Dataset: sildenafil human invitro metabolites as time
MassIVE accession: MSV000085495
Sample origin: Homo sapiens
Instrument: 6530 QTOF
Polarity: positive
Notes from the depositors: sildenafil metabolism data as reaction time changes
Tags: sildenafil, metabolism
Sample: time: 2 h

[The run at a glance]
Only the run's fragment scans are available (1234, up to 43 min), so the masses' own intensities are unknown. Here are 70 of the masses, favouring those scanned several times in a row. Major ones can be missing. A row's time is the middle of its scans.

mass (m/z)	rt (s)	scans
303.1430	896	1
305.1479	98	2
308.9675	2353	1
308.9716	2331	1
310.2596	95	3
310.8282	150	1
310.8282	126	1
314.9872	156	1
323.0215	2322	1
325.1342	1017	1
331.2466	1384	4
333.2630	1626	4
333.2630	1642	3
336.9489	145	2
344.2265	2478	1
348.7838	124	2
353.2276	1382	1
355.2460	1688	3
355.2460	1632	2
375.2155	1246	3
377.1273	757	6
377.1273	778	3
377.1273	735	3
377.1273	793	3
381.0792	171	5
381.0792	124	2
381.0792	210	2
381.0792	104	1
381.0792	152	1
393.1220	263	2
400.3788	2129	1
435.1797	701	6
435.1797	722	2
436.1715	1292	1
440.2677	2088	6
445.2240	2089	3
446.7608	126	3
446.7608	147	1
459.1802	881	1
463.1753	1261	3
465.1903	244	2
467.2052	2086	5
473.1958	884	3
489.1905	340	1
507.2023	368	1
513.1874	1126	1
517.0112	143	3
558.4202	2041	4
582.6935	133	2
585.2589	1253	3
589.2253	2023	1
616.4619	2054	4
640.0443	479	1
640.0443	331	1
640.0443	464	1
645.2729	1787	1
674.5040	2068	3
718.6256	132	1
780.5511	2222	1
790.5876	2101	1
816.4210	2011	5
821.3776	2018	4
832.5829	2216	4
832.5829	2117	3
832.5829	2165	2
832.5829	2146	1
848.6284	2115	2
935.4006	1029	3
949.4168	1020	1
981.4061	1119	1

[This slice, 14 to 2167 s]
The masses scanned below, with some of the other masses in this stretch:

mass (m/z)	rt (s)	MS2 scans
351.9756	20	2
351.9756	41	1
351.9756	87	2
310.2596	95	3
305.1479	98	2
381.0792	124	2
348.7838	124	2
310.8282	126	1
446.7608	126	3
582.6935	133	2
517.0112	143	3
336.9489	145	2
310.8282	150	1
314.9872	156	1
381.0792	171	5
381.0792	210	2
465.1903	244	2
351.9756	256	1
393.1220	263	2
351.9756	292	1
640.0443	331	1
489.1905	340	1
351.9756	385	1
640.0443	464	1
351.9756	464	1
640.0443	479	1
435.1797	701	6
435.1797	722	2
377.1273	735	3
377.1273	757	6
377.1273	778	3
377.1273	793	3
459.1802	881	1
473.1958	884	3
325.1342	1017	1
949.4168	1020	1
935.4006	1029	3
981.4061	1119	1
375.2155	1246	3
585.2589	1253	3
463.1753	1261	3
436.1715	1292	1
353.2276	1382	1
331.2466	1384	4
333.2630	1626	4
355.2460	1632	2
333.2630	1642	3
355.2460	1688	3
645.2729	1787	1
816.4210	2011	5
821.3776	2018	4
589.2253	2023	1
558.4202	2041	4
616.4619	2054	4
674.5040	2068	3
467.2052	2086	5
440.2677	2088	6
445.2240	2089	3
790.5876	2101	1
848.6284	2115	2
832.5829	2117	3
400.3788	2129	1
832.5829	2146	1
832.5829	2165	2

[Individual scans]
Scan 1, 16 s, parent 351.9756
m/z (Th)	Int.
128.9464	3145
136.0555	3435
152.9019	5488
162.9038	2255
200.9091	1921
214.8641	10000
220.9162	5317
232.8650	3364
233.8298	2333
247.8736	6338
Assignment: Reads as inorganic or metal-containing ion. (p = 0.65)

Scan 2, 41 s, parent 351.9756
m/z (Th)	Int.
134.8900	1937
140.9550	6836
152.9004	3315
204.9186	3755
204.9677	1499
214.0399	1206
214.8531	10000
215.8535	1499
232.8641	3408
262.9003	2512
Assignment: Reads as inorganic or metal-containing ion. (p = 0.65)

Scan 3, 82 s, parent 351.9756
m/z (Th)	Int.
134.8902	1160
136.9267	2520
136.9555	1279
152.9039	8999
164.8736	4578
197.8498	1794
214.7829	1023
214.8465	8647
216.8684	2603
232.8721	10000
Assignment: Reads as inorganic or metal-containing ion. (p = 0.65)

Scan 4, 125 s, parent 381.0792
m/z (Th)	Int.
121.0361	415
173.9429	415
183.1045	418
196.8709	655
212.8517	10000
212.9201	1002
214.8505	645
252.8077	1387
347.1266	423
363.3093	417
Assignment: Reads as inorganic or metal-containing ion. (p = 0.65)

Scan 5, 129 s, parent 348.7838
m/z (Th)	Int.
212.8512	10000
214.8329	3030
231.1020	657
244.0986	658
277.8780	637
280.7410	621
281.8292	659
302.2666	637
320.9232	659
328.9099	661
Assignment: Reads as inorganic or metal-containing ion. (p = 0.65)

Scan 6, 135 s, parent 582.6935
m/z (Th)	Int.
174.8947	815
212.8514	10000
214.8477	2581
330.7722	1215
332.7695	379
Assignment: Reads as inorganic or metal-containing ion. (p = 0.80)

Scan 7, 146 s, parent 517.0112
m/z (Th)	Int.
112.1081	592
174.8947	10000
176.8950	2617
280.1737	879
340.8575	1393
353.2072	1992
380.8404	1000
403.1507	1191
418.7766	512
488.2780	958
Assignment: Reads as inorganic or metal-containing ion. This scan alone may not settle the call. (p = 0.69)

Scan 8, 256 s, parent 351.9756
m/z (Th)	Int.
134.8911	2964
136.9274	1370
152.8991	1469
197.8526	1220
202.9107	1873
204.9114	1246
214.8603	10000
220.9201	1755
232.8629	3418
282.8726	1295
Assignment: Reads as inorganic or metal-containing ion. (p = 0.80)

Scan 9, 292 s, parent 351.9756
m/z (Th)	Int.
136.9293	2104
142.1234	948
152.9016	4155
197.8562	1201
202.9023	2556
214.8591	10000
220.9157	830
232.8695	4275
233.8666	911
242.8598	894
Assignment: Reads as inorganic or metal-containing ion. (p = 0.80)

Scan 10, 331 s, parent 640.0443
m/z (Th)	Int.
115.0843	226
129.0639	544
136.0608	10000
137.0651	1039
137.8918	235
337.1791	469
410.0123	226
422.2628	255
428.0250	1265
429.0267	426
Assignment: Best ion formula, uncertain: C15H25N5O17P3+. This scan alone may not settle the call. (p = 0.61).
Peak assignments:
m/z 136.0608 C4H10NO4+

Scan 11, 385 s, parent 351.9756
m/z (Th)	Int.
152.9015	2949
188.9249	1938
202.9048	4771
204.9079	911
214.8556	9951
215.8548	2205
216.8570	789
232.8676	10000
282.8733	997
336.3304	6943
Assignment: Reads as inorganic or metal-containing ion. (p = 0.65)

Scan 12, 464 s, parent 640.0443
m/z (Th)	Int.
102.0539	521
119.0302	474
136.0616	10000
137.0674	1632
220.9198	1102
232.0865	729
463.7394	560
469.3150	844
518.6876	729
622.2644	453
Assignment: Likely formula C15H24N5O17P3 ([M+H]+, ion C15H25N5O17P3+). (p = 0.72). Likely class: Purine nucleotides.
Peak assignments:
m/z 136.0616 C5H6N5+
Possible structures for C15H24N5O17P3 [M+H]+ (probability):
ADP-ribose 1''-phosphate, Nc1ncnc2c1ncn2C1OC(COP(=O)(O)OP(=O)(O)OCC2OC(OP(=O)(O)O)C(O)C2O)C(O)C1O 14%
Nc1ncnc2c1ncn2C1OC(COP(=O)(O)OP(=O)(O)OP(=O)(O)OCC2OC(O)C(O)C2O)C(O)C1O 8%
ADP-ribose 2'-phosphate, Nc1ncnc2c1ncn2C1OC(COP(=O)(O)OP(=O)(O)OC2OC(CO)C(O)C2O)C(O)C1OP(=O)(O)O 4%
Nc1ncnc2c1ncn2C1OC(COP(=O)(O)OP(=O)(O)OP(=O)(O)O)C(O)C1OC1OC(CO)C(O)C1O 4%
Nc1ncnc2c1ncn2C1OC(COP(=O)(O)OP(=O)(O)O)C(O)C1OC1OC(COP(=O)(O)O)C(O)C1O 3%
not listed 67%

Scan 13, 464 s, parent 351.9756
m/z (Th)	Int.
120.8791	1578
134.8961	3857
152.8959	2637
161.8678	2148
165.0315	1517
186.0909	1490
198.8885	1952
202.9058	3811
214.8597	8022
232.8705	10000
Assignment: Reads as inorganic or metal-containing ion. (p = 0.65)

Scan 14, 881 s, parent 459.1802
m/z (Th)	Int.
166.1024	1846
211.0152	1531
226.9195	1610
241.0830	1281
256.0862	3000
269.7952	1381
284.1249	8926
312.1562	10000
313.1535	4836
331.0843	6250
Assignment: Best ion formula, uncertain: C21H27N6O4S+. This scan alone may not settle the call.

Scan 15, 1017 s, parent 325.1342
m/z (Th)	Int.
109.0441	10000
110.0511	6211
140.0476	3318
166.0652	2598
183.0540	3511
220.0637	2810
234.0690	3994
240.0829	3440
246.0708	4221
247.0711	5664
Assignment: Likely formula C19H17FN2O2 ([M+H]+, ion C19H18FN2O2+).

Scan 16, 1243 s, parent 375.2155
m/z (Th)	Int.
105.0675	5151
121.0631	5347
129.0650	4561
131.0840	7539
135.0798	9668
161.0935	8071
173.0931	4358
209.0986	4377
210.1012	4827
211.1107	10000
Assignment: Ion formula C22H31O5+; adduct and structure open. Much of the strong signal is not assigned to this ion.

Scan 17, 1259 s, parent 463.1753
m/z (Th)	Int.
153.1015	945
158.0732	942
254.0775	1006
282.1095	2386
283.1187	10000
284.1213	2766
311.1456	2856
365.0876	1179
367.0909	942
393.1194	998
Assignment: Best ion formula, uncertain: C20H27N6O5S+. (p = 0.57).
Peak assignments:
m/z 311.1456 C12H19N6O4+
m/z 254.0775 C10H12N3O5+
m/z 153.1015 C8H13N2O+
Possible structures for C20H26N6O5S [M+H]+ (probability):
CCCc1nc(C)c2c(=O)[nH]c(-c3cc(S(=O)(=O)NCCNC=O)ccc3OCC)nn12 (in silico) 11%
not listed 89%

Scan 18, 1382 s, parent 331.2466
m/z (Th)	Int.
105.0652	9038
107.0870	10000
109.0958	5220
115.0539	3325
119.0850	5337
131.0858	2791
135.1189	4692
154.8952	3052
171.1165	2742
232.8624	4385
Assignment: Best ion formula, uncertain: C18H35O5+. This scan alone may not settle the call. Much of the strong signal is not assigned to this ion.

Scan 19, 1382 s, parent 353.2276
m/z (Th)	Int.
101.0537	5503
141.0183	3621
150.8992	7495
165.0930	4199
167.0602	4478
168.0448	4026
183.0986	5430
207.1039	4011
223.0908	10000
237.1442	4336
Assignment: Best ion formula, uncertain: C18H34NaO5+. This ion alone may not settle the call. Much of the strong signal is not assigned to this ion.

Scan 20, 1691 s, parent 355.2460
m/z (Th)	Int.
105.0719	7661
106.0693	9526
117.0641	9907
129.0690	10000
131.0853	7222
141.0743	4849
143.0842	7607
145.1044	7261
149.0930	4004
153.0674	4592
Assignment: Best ion formula, uncertain: C20H35O5+. This scan alone may not settle the call. Much of the strong signal is not assigned to this ion.

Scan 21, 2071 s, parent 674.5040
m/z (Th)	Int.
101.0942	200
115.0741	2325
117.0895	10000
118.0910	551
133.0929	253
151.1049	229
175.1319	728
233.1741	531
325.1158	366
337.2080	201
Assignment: Ion formula C33H72NO12+; adduct and structure open. Much of the strong signal is not assigned to this ion.

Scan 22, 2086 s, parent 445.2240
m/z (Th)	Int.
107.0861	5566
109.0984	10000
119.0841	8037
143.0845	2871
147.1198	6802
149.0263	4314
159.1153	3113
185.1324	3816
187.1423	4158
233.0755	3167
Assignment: Best ion formula, uncertain: C25H33O7+. This scan alone may not settle the call. Much of the strong signal is not assigned to this ion.

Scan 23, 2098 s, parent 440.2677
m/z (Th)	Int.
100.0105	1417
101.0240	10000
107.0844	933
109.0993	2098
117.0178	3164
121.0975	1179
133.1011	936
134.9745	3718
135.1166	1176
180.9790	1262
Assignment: Tentatively Docusate, CCCCC(CC)COC(=O)CC(C(=O)OCC(CC)CCCC)S(=O)(=O)O (C20H38O7S, [M+NH4]+). (p = 0.60).
Peak assignments:
m/z 135.1166 C10H15+
m/z 134.9745 C3H3O4S+
m/z 133.1011 C10H13+
m/z 117.0178 C4H5O4+
m/z 101.0240 C4H5O3+
Possible structures for C20H38O7S [M+NH4]+ (probability):
Docusate, CCCCC(CC)COC(=O)CC(C(=O)OCC(CC)CCCC)S(=O)(=O)O 60%
not listed 40%

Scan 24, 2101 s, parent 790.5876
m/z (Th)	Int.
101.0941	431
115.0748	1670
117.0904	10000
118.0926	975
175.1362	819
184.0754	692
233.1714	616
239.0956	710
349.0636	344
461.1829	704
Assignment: Likely CC(O)COC(C)COC(C)COC(C)COC(C)COC(C)COC(C)COC(C)COC(C)COC(C)COC(C)COC(C)COC(C)CO (C39H80O14, [M+NH4]+). (p = 0.71). Likely class: Organooxygen compounds.
Peak assignments:
m/z 184.0754 C12H10NO+
m/z 117.0904 C6H13O2+
m/z 115.0748 C6H11O2+
Possible structures for C39H80O14 [M+NH4]+ (probability):
CC(O)COC(C)COC(C)COC(C)COC(C)COC(C)COC(C)COC(C)COC(C)COC(C)COC(C)COC(C)COC(C)CO 71%
not listed 29%

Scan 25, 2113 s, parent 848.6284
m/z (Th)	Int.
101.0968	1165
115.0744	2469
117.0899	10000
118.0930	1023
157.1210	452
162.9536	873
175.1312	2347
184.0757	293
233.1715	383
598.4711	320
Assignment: Ion formula C42H90NO15+; adduct and structure open.

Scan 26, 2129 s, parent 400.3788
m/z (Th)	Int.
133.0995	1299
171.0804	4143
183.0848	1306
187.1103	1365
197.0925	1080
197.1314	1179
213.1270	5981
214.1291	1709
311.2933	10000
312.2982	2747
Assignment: Best ion formula, uncertain: C24H50NO3+.

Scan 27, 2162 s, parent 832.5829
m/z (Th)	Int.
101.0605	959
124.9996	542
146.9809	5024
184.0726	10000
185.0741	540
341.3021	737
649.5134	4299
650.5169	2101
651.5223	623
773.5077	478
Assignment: Best ion formula, uncertain: C46H84NNaO8P+. (p = 0.61). Likely class: Glycerophospholipids.
Peak assignments:
m/z 773.5077 C43H75NaO8P+ loss of C3H9N
m/z 146.9809 C2H5NaO4P+
m/z 101.0605 C5H9O2+

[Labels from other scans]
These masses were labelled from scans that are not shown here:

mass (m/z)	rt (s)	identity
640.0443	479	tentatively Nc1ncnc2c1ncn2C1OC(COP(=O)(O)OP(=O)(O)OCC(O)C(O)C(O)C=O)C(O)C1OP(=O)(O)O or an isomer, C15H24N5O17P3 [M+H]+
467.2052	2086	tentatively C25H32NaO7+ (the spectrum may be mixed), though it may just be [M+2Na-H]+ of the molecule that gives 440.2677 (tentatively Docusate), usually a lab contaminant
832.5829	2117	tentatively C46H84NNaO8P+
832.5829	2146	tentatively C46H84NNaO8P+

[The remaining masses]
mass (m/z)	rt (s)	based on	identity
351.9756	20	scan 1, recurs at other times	probably an inorganic or metal-containing ion (perhaps background, or a peak's tail)
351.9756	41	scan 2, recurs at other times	probably an inorganic or metal-containing ion (perhaps background, or a peak's tail)
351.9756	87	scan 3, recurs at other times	probably an inorganic or metal-containing ion (perhaps background, or a peak's tail)
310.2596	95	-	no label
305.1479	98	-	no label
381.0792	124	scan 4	probably an inorganic or metal-containing ion
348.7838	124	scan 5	probably an inorganic or metal-containing ion
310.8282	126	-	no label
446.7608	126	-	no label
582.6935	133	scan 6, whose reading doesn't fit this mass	no label
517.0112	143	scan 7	probably an inorganic or metal-containing ion
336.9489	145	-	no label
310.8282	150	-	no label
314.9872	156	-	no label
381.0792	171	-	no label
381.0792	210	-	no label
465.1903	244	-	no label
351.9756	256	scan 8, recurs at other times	probably an inorganic or metal-containing ion (perhaps background, or a peak's tail)
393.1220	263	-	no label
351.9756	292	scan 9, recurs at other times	probably an inorganic or metal-containing ion (perhaps background, or a peak's tail)
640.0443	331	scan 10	tentatively C15H25N5O17P3+
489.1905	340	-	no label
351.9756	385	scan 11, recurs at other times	probably an inorganic or metal-containing ion (perhaps background, or a peak's tail)
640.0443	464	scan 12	probably C15H24N5O17P3 [M+H]+
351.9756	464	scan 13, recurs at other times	probably an inorganic or metal-containing ion (perhaps background, or a peak's tail)
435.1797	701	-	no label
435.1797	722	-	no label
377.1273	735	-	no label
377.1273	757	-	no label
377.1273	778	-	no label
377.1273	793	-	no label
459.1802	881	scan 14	tentatively C21H27N6O4S+
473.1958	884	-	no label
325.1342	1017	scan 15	probably C19H17FN2O2 [M+H]+
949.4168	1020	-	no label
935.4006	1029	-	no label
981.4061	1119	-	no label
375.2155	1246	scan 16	probably C22H31O5+ (the spectrum may be mixed)
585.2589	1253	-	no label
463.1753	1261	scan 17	tentatively C20H27N6O5S+
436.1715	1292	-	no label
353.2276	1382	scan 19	tentatively C18H34NaO5+ (the spectrum may be mixed)
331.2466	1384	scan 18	tentatively C18H35O5+ (the spectrum may be mixed)
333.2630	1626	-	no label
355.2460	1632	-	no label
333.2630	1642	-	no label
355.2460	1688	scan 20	tentatively C20H35O5+ (the spectrum may be mixed)
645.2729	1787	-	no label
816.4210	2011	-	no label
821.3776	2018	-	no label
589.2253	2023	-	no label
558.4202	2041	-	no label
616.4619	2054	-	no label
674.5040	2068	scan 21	probably C33H72NO12+ (the spectrum may be mixed)
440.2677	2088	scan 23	tentatively Docusate, C20H38O7S [M+NH4]+, usually a lab contaminant
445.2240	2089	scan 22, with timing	tentatively C25H33O7+ (the spectrum may be mixed), though it may just be [M+Na]+ of the molecule that gives 440.2677 (tentatively Docusate), usually a lab contaminant
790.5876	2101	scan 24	likely CC(O)COC(C)COC(C)COC(C)COC(C)COC(C)COC(C)COC(C)COC(C)COC(C)COC(C)COC(C)COC(C)CO, C39H80O14 [M+NH4]+, usually a lab contaminant
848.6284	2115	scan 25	probably C42H90NO15+
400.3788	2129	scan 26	tentatively C24H50NO3+
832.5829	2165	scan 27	tentatively C46H84NNaO8P+